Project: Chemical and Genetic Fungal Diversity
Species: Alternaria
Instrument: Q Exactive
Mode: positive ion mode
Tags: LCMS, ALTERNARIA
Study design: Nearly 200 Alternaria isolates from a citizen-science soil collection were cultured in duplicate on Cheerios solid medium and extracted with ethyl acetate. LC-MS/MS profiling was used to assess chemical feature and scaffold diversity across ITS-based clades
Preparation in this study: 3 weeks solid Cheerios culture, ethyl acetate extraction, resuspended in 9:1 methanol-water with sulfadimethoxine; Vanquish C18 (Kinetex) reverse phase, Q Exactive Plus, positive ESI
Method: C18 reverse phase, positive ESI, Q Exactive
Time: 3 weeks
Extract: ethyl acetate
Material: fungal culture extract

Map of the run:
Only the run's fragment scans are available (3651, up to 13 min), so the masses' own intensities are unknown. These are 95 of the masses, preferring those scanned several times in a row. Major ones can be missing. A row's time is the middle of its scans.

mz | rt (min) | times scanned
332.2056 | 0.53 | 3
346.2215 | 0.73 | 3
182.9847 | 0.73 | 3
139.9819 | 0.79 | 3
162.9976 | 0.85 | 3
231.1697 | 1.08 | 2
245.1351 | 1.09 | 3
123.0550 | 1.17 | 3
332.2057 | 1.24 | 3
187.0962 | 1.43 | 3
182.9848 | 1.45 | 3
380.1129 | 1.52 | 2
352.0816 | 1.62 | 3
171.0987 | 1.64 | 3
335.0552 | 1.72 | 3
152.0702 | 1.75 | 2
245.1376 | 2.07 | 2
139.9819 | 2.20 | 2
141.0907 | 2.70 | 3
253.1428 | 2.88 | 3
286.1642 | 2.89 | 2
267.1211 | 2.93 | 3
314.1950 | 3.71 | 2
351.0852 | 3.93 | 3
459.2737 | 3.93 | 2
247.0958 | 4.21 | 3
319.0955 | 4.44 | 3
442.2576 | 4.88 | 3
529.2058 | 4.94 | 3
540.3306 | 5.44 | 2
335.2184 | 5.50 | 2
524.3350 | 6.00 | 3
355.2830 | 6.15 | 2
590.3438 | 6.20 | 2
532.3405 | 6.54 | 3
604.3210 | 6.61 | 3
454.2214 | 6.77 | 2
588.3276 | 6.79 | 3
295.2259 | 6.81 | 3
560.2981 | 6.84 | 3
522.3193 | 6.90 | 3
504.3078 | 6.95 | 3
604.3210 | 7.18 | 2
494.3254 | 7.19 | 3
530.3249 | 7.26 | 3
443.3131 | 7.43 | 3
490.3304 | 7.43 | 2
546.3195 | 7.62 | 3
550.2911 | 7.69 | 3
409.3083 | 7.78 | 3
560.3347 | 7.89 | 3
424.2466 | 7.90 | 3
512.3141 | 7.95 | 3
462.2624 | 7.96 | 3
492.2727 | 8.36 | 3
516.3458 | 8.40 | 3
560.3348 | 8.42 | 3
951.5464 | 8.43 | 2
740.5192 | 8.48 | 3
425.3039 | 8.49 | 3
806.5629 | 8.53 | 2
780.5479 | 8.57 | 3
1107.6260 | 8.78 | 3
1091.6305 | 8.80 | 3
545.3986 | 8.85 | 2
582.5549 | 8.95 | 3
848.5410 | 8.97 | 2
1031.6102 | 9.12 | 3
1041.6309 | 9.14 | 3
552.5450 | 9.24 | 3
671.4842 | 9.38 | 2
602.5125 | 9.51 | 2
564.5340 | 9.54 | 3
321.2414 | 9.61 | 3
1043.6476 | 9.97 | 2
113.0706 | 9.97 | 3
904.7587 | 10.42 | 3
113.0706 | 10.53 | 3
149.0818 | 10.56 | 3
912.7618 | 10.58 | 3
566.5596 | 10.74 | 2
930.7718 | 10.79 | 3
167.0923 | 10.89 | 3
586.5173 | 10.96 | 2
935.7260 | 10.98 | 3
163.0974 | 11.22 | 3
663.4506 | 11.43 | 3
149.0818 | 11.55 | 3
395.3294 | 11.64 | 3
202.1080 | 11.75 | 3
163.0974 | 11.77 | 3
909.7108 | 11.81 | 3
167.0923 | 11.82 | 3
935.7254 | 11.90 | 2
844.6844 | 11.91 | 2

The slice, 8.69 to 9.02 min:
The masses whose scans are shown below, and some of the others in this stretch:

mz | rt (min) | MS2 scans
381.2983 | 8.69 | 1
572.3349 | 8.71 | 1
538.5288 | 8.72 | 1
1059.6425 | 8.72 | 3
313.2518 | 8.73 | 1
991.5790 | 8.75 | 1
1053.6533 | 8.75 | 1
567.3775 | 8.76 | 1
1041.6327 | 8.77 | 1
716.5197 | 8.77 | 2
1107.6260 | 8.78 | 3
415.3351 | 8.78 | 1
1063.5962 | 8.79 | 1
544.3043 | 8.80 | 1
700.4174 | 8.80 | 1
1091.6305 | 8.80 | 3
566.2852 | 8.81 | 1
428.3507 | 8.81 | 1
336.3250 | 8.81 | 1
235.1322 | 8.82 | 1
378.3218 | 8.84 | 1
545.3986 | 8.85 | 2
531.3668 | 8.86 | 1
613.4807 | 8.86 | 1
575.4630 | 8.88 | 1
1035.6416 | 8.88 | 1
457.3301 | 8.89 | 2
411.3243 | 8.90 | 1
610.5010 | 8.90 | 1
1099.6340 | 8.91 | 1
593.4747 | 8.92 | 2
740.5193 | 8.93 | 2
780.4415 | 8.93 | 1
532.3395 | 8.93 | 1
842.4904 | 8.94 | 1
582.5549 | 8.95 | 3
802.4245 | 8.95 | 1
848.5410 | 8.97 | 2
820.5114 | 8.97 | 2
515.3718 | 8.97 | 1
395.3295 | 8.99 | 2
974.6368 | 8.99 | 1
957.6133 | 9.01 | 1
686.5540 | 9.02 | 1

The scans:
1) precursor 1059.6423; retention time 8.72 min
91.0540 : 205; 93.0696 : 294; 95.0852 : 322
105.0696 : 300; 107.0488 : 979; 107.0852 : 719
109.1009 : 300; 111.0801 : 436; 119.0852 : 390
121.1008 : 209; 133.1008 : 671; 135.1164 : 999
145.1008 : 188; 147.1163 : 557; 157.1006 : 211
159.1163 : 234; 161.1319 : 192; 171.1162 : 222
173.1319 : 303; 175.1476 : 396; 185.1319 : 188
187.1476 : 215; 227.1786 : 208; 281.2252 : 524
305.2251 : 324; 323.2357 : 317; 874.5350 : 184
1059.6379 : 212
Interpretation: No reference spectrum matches. No confident formula. By mass alone: 173.1319 C13H17+, 171.1162 C13H15+, 161.1319 C12H17+, 159.1163 C12H15+, 157.1006 C12H13+, 145.1008 C11H13+, 135.1164 C10H15+, 119.0852 C9H11+, 111.0801 C7H11O+, 109.1009 C8H13+, 107.0852 C8H11+, 107.0488 C7H7O+, 105.0696 C8H9+, 95.0852 C7H11+, 93.0696 C7H9+, 91.0540 C7H7+. Often a marker: 91.0540 (benzyl or tropylium); isomers are possible.

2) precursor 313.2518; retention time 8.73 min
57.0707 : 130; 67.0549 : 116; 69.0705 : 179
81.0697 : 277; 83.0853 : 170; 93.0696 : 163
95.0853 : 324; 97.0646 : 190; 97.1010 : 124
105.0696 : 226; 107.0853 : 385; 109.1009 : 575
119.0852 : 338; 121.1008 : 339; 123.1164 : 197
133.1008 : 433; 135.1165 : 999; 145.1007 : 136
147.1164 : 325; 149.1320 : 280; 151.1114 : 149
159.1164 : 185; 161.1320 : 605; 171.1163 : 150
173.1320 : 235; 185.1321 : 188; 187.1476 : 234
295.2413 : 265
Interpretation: Composition C22H33O+; not identified further. Confidence 1.00.
Annotated peaks: 295.2413: C22H31+ (loss of H2O); 187.1476: C14H19+; 185.1321: C14H17+; 173.1320: C13H17+; 171.1163: C13H15+; 161.1320: C12H17+; 159.1164: C12H15+; 151.1114: C10H15O+; 149.1320: C11H17+; 145.1007: C11H13+; 135.1165: C10H15+; 123.1164: C9H15+; 119.0852: C9H11+; 109.1009: C8H13+; 107.0853: C8H11+; 105.0696: C8H9+; 97.1010: C7H13+; 97.0646: C6H9O+; 95.0853: C7H11+; 93.0696: C7H9+; 83.0853: C6H11+; 81.0697: C6H9+; 69.0705: C5H9+; 67.0549: C5H7+

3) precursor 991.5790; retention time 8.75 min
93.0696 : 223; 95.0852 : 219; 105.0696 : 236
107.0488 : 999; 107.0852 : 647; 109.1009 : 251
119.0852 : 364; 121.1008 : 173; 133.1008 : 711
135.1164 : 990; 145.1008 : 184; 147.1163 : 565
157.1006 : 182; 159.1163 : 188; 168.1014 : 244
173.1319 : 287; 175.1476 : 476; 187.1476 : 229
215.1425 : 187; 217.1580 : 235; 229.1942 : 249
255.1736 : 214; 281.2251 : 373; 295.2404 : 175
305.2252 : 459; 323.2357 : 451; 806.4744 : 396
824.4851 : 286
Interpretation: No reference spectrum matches. No confident formula. By mass alone: 173.1319 C13H17+, 159.1163 C12H15+, 157.1006 C12H13+, 145.1008 C11H13+, 135.1164 C10H15+, 119.0852 C9H11+, 109.1009 C8H13+, 107.0852 C8H11+, 107.0488 C7H7O+, 105.0696 C8H9+, 95.0852 C7H11+, 93.0696 C7H9+.

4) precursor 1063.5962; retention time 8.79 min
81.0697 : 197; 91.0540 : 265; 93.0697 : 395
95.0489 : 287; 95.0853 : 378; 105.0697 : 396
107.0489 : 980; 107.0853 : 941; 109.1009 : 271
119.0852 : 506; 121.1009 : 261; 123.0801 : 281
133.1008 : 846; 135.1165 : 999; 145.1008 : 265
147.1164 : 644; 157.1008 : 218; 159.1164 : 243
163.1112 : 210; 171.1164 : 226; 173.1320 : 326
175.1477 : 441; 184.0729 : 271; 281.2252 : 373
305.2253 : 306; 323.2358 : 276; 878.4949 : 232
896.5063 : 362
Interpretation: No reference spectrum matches. No confident formula. By mass alone: 173.1320 C13H17+, 171.1164 C13H15+, 163.1112 C11H15O+, 159.1164 C12H15+, 157.1008 C12H13+, 145.1008 C11H13+, 135.1165 C10H15+, 123.0801 C8H11O+, 119.0852 C9H11+, 109.1009 C8H13+, 107.0853 C8H11+, 107.0489 C7H7O+, 105.0697 C8H9+, 95.0853 C7H11+, 95.0489 C6H7O+, 93.0697 C7H9+, 91.0540 C7H7+, 81.0697 C6H9+. Often a marker: 91.0540 (benzyl or tropylium); isomers are possible.

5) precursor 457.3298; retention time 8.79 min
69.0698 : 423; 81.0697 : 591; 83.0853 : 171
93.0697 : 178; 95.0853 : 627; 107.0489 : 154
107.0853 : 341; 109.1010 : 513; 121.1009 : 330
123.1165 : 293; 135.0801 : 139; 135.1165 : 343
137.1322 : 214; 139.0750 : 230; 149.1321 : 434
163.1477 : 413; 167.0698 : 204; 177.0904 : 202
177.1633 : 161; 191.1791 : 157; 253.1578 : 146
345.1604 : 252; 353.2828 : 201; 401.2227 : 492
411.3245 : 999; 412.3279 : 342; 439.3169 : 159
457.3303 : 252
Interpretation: Composition C29H45O4+; not identified further. Confidence 0.97.
Annotated peaks: 457.3303: C29H45O4+ precursor; 411.3245: C28H43O2+ (loss of CH2O2); 353.2828: C25H37O+; 253.1578: C18H21O+; 191.1791: C14H23+; 177.1633: C13H21+; 177.0904: C11H13O2+; 167.0698: C9H11O3+; 163.1477: C12H19+; 149.1321: C11H17+; 139.0750: C8H11O2+; 137.1322: C10H17+; 135.1165: C10H15+; 135.0801: C9H11O+; 123.1165: C9H15+; 109.1010: C8H13+; 107.0853: C8H11+; 107.0489: C7H7O+; 95.0853: C7H11+; 93.0697: C7H9+; 83.0853: C6H11+; 81.0697: C6H9+; 69.0698: C5H9+

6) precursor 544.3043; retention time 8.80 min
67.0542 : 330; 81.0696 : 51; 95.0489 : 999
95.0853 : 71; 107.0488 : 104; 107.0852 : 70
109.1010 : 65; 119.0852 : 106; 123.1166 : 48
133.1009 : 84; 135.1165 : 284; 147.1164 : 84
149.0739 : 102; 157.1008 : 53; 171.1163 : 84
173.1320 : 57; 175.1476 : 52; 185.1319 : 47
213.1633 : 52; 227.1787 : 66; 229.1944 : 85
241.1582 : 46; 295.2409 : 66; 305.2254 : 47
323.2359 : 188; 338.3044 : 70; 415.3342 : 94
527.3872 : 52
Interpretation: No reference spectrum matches. Tentative formulas, best first: C34H42NO5+ 0.72. If C34H42NO5+: peaks explained: 323.2359 C23H31O+, 305.2254 C23H29+, 295.2409 C22H31+, 241.1582 C17H21O+, 229.1944 C17H25+, 227.1787 C17H23+, 213.1633 C16H21+, 185.1319 C14H17+, 175.1476 C13H19+, 173.1320 C13H17+, 171.1163 C13H15+, 157.1008 C12H13+, 135.1165 C10H15+, 123.1166 C9H15+, 119.0852 C9H11+, 109.1010 C8H13+, 107.0852 C8H11+, 107.0488 C7H7O+, 95.0853 C7H11+, 95.0489 C6H7O+, 81.0696 C6H9+, 67.0542 C5H7+.

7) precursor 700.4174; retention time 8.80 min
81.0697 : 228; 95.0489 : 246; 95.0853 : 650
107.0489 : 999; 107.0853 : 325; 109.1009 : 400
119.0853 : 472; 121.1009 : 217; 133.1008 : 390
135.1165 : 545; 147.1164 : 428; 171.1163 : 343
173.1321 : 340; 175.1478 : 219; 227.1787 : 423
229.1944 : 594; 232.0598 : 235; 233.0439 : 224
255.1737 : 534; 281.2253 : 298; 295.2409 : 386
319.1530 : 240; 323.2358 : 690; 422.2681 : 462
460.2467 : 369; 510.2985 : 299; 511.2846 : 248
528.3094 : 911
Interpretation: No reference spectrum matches. Tentative formulas, best first: C43H58NO7+ 0.24. By mass alone: 173.1321 C13H17+, 171.1163 C13H15+, 135.1165 C10H15+, 119.0853 C9H11+, 109.1009 C8H13+, 107.0853 C8H11+, 107.0489 C7H7O+, 95.0853 C7H11+, 95.0489 C6H7O+, 81.0697 C6H9+.

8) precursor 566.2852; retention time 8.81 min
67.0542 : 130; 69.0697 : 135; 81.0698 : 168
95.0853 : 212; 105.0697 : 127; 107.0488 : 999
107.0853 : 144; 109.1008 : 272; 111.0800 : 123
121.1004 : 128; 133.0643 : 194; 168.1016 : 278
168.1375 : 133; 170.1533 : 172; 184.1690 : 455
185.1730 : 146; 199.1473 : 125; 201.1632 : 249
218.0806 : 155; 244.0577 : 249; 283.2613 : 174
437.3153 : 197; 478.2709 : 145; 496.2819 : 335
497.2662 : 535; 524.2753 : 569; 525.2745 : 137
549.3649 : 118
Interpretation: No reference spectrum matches. No confident formula. Precursor loses C2H2O to 524.2753. By mass alone: 170.1533 C10H20NO+, 168.1375 C10H18NO+, 168.1016 C9H14NO2+, 111.0800 C7H11O+, 109.1008 C8H13+, 107.0853 C8H11+, 107.0488 C7H7O+, 105.0697 C8H9+, 95.0853 C7H11+, 81.0698 C6H9+, 69.0697 C5H9+, 67.0542 C5H7+.

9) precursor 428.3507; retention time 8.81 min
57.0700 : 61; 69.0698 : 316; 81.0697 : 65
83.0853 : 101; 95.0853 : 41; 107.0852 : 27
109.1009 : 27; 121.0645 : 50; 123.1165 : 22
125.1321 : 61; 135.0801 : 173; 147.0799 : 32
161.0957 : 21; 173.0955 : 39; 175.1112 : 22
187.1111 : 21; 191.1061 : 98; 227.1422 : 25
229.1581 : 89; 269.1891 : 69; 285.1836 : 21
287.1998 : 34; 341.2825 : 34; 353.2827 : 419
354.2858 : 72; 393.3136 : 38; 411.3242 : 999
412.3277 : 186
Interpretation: Composition C28H46NO2+; not identified further. Confidence 1.00.
Annotated peaks: 411.3242: C28H43O2+ (loss of NH3); 353.2827: C25H37O+ (loss of C3H9NO); 269.1891: C19H25O+; 229.1581: C16H21O+; 191.1061: C12H15O2+; 135.0801: C9H11O+; 125.1321: C9H17+; 121.0645: C8H9O+; 95.0853: C7H11+; 83.0853: C6H11+; 81.0697: C6H9+; 69.0698: C5H9+; 57.0700: C4H9+

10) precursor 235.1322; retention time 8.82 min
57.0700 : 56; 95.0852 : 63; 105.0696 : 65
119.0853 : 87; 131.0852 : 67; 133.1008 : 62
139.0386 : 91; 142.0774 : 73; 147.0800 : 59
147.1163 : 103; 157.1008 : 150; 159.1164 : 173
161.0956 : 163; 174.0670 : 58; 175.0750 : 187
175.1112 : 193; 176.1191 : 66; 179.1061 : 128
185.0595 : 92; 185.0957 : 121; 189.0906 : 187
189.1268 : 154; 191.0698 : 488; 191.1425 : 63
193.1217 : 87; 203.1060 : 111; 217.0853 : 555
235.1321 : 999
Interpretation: Composition C14H19O3+; not identified further. Confidence 0.99. Class: Pyrans.
Annotated peaks: 235.1321: C14H19O3+ precursor; 203.1060: C13H15O2+ (loss of CH4O); 193.1217: C12H17O2+ (loss of C2H2O); 191.1425: C13H19O+ (loss of CO2); 191.0698: C11H11O3+ (loss of C3H8); 189.1268: C13H17O+ (loss of CH2O2); 189.0906: C12H13O2+ (loss of C2H6O); 185.0957: C13H13O+; 179.1061: C11H15O2+ (loss of C3H4O); 176.1191: C12H16O+•; 175.1112: C12H15O+ (loss of C2H4O2); 175.0750: C11H11O2+ (loss of C3H8O); 174.0670: C11H10O2+•; 161.0956: C11H13O+ (loss of C3H6O2); 159.1164: C12H15+ (loss of C2H4O3); 157.1008: C12H13+ (loss of C2H6O3); 147.0800: C10H11O+ (loss of C4H8O2); 142.0774: C11H10+•; 139.0386: C7H7O3+ (loss of C7H12); 131.0852: C10H11+; 119.0853: C9H11+; 105.0696: C8H9+; 95.0852: C7H11+; 57.0700: C4H9+
Possible structures for C14H18O3 [M+H]+ (probability): 0.11 Phomenin B, CC=C(C)C=C(C)c1cc(OC)c(C)c(=O)o1; 0.07 CC=C(C)C=C(C)c1oc(=O)cc(OC)c1C; 0.82 none of these

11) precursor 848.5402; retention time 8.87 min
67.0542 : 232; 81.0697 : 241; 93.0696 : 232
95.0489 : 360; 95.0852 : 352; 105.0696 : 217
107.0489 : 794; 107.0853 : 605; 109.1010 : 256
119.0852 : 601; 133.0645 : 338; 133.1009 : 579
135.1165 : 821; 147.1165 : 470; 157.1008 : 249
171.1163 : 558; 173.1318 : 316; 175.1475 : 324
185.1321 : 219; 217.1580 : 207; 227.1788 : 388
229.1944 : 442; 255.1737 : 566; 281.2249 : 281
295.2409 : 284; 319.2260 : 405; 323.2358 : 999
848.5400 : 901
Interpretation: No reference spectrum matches. No confident formula. By mass alone: 173.1318 C13H17+, 171.1163 C13H15+, 157.1008 C12H13+, 135.1165 C10H15+, 119.0852 C9H11+, 109.1010 C8H13+, 107.0853 C8H11+, 107.0489 C7H7O+, 105.0696 C8H9+, 95.0852 C7H11+, 95.0489 C6H7O+, 93.0696 C7H9+, 81.0697 C6H9+, 67.0542 C5H7+.

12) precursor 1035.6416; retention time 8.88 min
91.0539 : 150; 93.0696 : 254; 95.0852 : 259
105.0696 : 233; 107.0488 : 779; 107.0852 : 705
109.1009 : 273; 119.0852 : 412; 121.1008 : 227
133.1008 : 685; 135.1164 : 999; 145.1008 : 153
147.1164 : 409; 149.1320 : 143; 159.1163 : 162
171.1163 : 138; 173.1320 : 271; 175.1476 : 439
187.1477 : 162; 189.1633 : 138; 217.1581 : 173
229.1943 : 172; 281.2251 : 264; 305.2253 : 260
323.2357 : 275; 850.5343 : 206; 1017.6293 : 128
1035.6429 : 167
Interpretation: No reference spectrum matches. No confident formula. Precursor loses H2O to 1017.6293. By mass alone: 173.1320 C13H17+, 171.1163 C13H15+, 159.1163 C12H15+, 149.1320 C11H17+, 145.1008 C11H13+, 135.1164 C10H15+, 119.0852 C9H11+, 109.1009 C8H13+, 107.0852 C8H11+, 107.0488 C7H7O+, 105.0696 C8H9+, 95.0852 C7H11+, 93.0696 C7H9+, 91.0539 C7H7+. Often a marker: 91.0539 (benzyl or tropylium); isomers are possible.

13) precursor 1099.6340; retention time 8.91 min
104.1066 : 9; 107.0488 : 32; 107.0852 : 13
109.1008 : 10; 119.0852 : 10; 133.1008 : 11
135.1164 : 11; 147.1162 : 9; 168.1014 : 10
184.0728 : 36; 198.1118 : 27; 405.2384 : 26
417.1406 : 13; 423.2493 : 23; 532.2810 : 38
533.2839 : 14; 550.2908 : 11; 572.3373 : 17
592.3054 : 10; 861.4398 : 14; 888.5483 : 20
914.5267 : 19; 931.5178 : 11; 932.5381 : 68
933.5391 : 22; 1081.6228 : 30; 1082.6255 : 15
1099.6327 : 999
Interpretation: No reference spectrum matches. No confident formula. Precursor loses H2O to 1081.6228. By mass alone: 135.1164 C10H15+, 119.0852 C9H11+, 109.1008 C8H13+, 107.0852 C8H11+, 107.0488 C7H7O+, 104.1066 C5H14NO+.

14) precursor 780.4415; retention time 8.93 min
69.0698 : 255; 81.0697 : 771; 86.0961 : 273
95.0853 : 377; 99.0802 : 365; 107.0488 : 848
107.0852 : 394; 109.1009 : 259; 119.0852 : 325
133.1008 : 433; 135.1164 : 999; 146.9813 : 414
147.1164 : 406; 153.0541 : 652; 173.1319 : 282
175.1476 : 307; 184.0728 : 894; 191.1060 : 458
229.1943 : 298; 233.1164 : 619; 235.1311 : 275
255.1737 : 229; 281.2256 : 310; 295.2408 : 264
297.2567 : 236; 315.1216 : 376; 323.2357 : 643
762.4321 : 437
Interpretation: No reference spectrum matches. No confident formula. Precursor loses H2O to 762.4321. By mass alone: 173.1319 C13H17+, 153.0541 C8H9O3+, 135.1164 C10H15+, 119.0852 C9H11+, 109.1009 C8H13+, 107.0852 C8H11+, 107.0488 C7H7O+, 99.0802 C6H11O+, 95.0853 C7H11+, 86.0961 C5H12N+, 81.0697 C6H9+, 69.0698 C5H9+.

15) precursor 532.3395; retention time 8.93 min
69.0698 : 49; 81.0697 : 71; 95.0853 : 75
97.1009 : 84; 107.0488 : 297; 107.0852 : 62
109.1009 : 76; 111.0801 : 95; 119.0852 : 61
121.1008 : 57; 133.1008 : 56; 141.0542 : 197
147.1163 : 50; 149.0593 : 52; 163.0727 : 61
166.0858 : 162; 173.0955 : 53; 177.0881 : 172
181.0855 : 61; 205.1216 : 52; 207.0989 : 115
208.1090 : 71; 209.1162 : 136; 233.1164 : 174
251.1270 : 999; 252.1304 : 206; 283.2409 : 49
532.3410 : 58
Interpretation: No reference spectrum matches. No confident formula. By mass alone: 141.0542 C7H9O3+, 119.0852 C9H11+, 111.0801 C7H11O+, 109.1009 C8H13+, 107.0852 C8H11+, 107.0488 C7H7O+, 97.1009 C7H13+, 95.0853 C7H11+, 81.0697 C6H9+.

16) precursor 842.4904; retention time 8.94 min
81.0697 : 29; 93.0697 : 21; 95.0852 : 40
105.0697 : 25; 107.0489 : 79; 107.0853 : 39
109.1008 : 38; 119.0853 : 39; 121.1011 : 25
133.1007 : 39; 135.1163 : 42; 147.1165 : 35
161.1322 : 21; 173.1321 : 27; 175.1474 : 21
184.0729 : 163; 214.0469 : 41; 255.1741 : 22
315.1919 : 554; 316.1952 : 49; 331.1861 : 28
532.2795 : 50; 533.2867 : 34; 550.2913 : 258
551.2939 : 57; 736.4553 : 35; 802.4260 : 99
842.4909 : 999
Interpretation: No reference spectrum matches. No confident formula. By mass alone: 135.1163 C10H15+, 119.0853 C9H11+, 109.1008 C8H13+, 107.0853 C8H11+, 107.0489 C7H7O+, 95.0852 C7H11+, 81.0697 C6H9+.

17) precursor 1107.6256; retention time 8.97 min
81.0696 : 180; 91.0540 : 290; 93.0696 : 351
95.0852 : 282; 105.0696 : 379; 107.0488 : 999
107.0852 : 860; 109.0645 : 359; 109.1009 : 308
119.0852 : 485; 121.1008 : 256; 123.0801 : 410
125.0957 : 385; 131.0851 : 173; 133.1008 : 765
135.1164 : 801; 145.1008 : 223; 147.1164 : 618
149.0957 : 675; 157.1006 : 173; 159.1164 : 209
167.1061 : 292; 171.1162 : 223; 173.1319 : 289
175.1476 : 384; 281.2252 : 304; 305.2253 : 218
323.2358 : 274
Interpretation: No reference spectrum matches. No confident formula. By mass alone: 173.1319 C13H17+, 171.1162 C13H15+, 159.1164 C12H15+, 157.1006 C12H13+, 149.0957 C10H13O+, 145.1008 C11H13+, 135.1164 C10H15+, 131.0851 C10H11+, 125.0957 C8H13O+, 123.0801 C8H11O+, 119.0852 C9H11+, 109.1009 C8H13+, 109.0645 C7H9O+, 107.0852 C8H11+, 107.0488 C7H7O+, 105.0696 C8H9+, 95.0852 C7H11+, 93.0696 C7H9+, 91.0540 C7H7+, 81.0696 C6H9+. Often a marker: 91.0540 (benzyl or tropylium); isomers are possible.

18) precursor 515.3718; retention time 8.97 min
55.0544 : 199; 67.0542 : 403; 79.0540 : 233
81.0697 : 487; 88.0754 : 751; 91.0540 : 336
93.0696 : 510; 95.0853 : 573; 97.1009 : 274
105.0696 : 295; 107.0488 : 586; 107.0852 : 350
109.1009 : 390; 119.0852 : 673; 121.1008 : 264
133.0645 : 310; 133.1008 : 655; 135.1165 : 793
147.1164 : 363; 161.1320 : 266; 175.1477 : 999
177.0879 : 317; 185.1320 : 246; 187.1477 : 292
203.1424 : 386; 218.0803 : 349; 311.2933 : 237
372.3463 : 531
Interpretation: Composition C32H51O5+; not identified further. Confidence 0.96.
Annotated peaks: 311.2933: C20H39O2+; 203.1424: C14H19O+; 187.1477: C14H19+; 185.1320: C14H17+; 175.1477: C13H19+; 161.1320: C12H17+; 135.1165: C10H15+; 133.0645: C9H9O+; 119.0852: C9H11+; 109.1009: C8H13+; 107.0852: C8H11+; 107.0488: C7H7O+; 105.0696: C8H9+; 97.1009: C7H13+; 95.0853: C7H11+; 93.0696: C7H9+; 91.0540: C7H7+; 81.0697: C6H9+; 79.0540: C6H7+; 67.0542: C5H7+; 55.0544: C4H7+

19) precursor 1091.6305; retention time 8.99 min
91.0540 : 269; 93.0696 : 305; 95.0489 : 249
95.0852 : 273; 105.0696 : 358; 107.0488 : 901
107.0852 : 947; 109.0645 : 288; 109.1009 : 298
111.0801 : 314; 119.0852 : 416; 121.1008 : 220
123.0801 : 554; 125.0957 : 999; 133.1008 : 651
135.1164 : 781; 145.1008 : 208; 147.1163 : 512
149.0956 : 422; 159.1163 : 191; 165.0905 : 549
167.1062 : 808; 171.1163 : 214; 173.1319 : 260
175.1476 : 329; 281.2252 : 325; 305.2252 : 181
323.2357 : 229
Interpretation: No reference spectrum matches. No confident formula. By mass alone: 173.1319 C13H17+, 171.1163 C13H15+, 159.1163 C12H15+, 149.0956 C10H13O+, 145.1008 C11H13+, 135.1164 C10H15+, 125.0957 C8H13O+, 123.0801 C8H11O+, 119.0852 C9H11+, 111.0801 C7H11O+, 109.1009 C8H13+, 109.0645 C7H9O+, 107.0852 C8H11+, 107.0488 C7H7O+, 105.0696 C8H9+, 95.0852 C7H11+, 95.0489 C6H7O+, 93.0696 C7H9+, 91.0540 C7H7+. Often a marker: 91.0540 (benzyl or tropylium); isomers are possible.

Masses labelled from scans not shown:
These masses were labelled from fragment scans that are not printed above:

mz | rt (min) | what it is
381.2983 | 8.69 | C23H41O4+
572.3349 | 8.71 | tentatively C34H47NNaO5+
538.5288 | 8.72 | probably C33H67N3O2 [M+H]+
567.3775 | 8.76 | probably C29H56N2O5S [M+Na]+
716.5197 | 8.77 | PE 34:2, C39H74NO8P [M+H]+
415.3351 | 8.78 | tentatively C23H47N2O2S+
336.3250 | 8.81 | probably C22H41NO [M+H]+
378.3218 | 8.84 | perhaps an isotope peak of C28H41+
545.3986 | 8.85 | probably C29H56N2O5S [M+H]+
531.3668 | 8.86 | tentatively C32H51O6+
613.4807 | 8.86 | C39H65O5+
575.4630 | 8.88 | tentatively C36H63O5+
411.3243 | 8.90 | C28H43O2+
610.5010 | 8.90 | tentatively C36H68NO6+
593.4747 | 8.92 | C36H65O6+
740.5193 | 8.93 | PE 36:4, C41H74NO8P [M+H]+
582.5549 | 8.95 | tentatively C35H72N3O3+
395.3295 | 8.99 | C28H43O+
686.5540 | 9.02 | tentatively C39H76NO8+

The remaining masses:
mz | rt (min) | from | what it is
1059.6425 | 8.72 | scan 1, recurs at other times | no label (perhaps background, or a peak's tail)
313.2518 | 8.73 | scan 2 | C22H33O+
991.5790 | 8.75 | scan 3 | no label
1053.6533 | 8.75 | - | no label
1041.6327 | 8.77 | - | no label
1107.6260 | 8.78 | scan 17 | no label
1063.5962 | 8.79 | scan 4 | no label
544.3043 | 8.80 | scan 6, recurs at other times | no label (perhaps background, or a peak's tail)
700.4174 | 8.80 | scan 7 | no label
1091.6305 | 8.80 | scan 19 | no label
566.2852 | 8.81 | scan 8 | no label
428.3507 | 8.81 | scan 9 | C28H46NO2+
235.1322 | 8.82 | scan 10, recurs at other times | C14H19O3+ (perhaps background, or a peak's tail)
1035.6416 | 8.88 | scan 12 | no label
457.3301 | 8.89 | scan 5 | C29H45O4+
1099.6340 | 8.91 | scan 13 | no label
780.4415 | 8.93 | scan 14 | no label
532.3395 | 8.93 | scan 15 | no label
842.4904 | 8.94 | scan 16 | no label
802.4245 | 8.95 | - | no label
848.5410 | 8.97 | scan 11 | no label
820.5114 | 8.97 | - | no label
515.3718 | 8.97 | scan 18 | C32H51O5+
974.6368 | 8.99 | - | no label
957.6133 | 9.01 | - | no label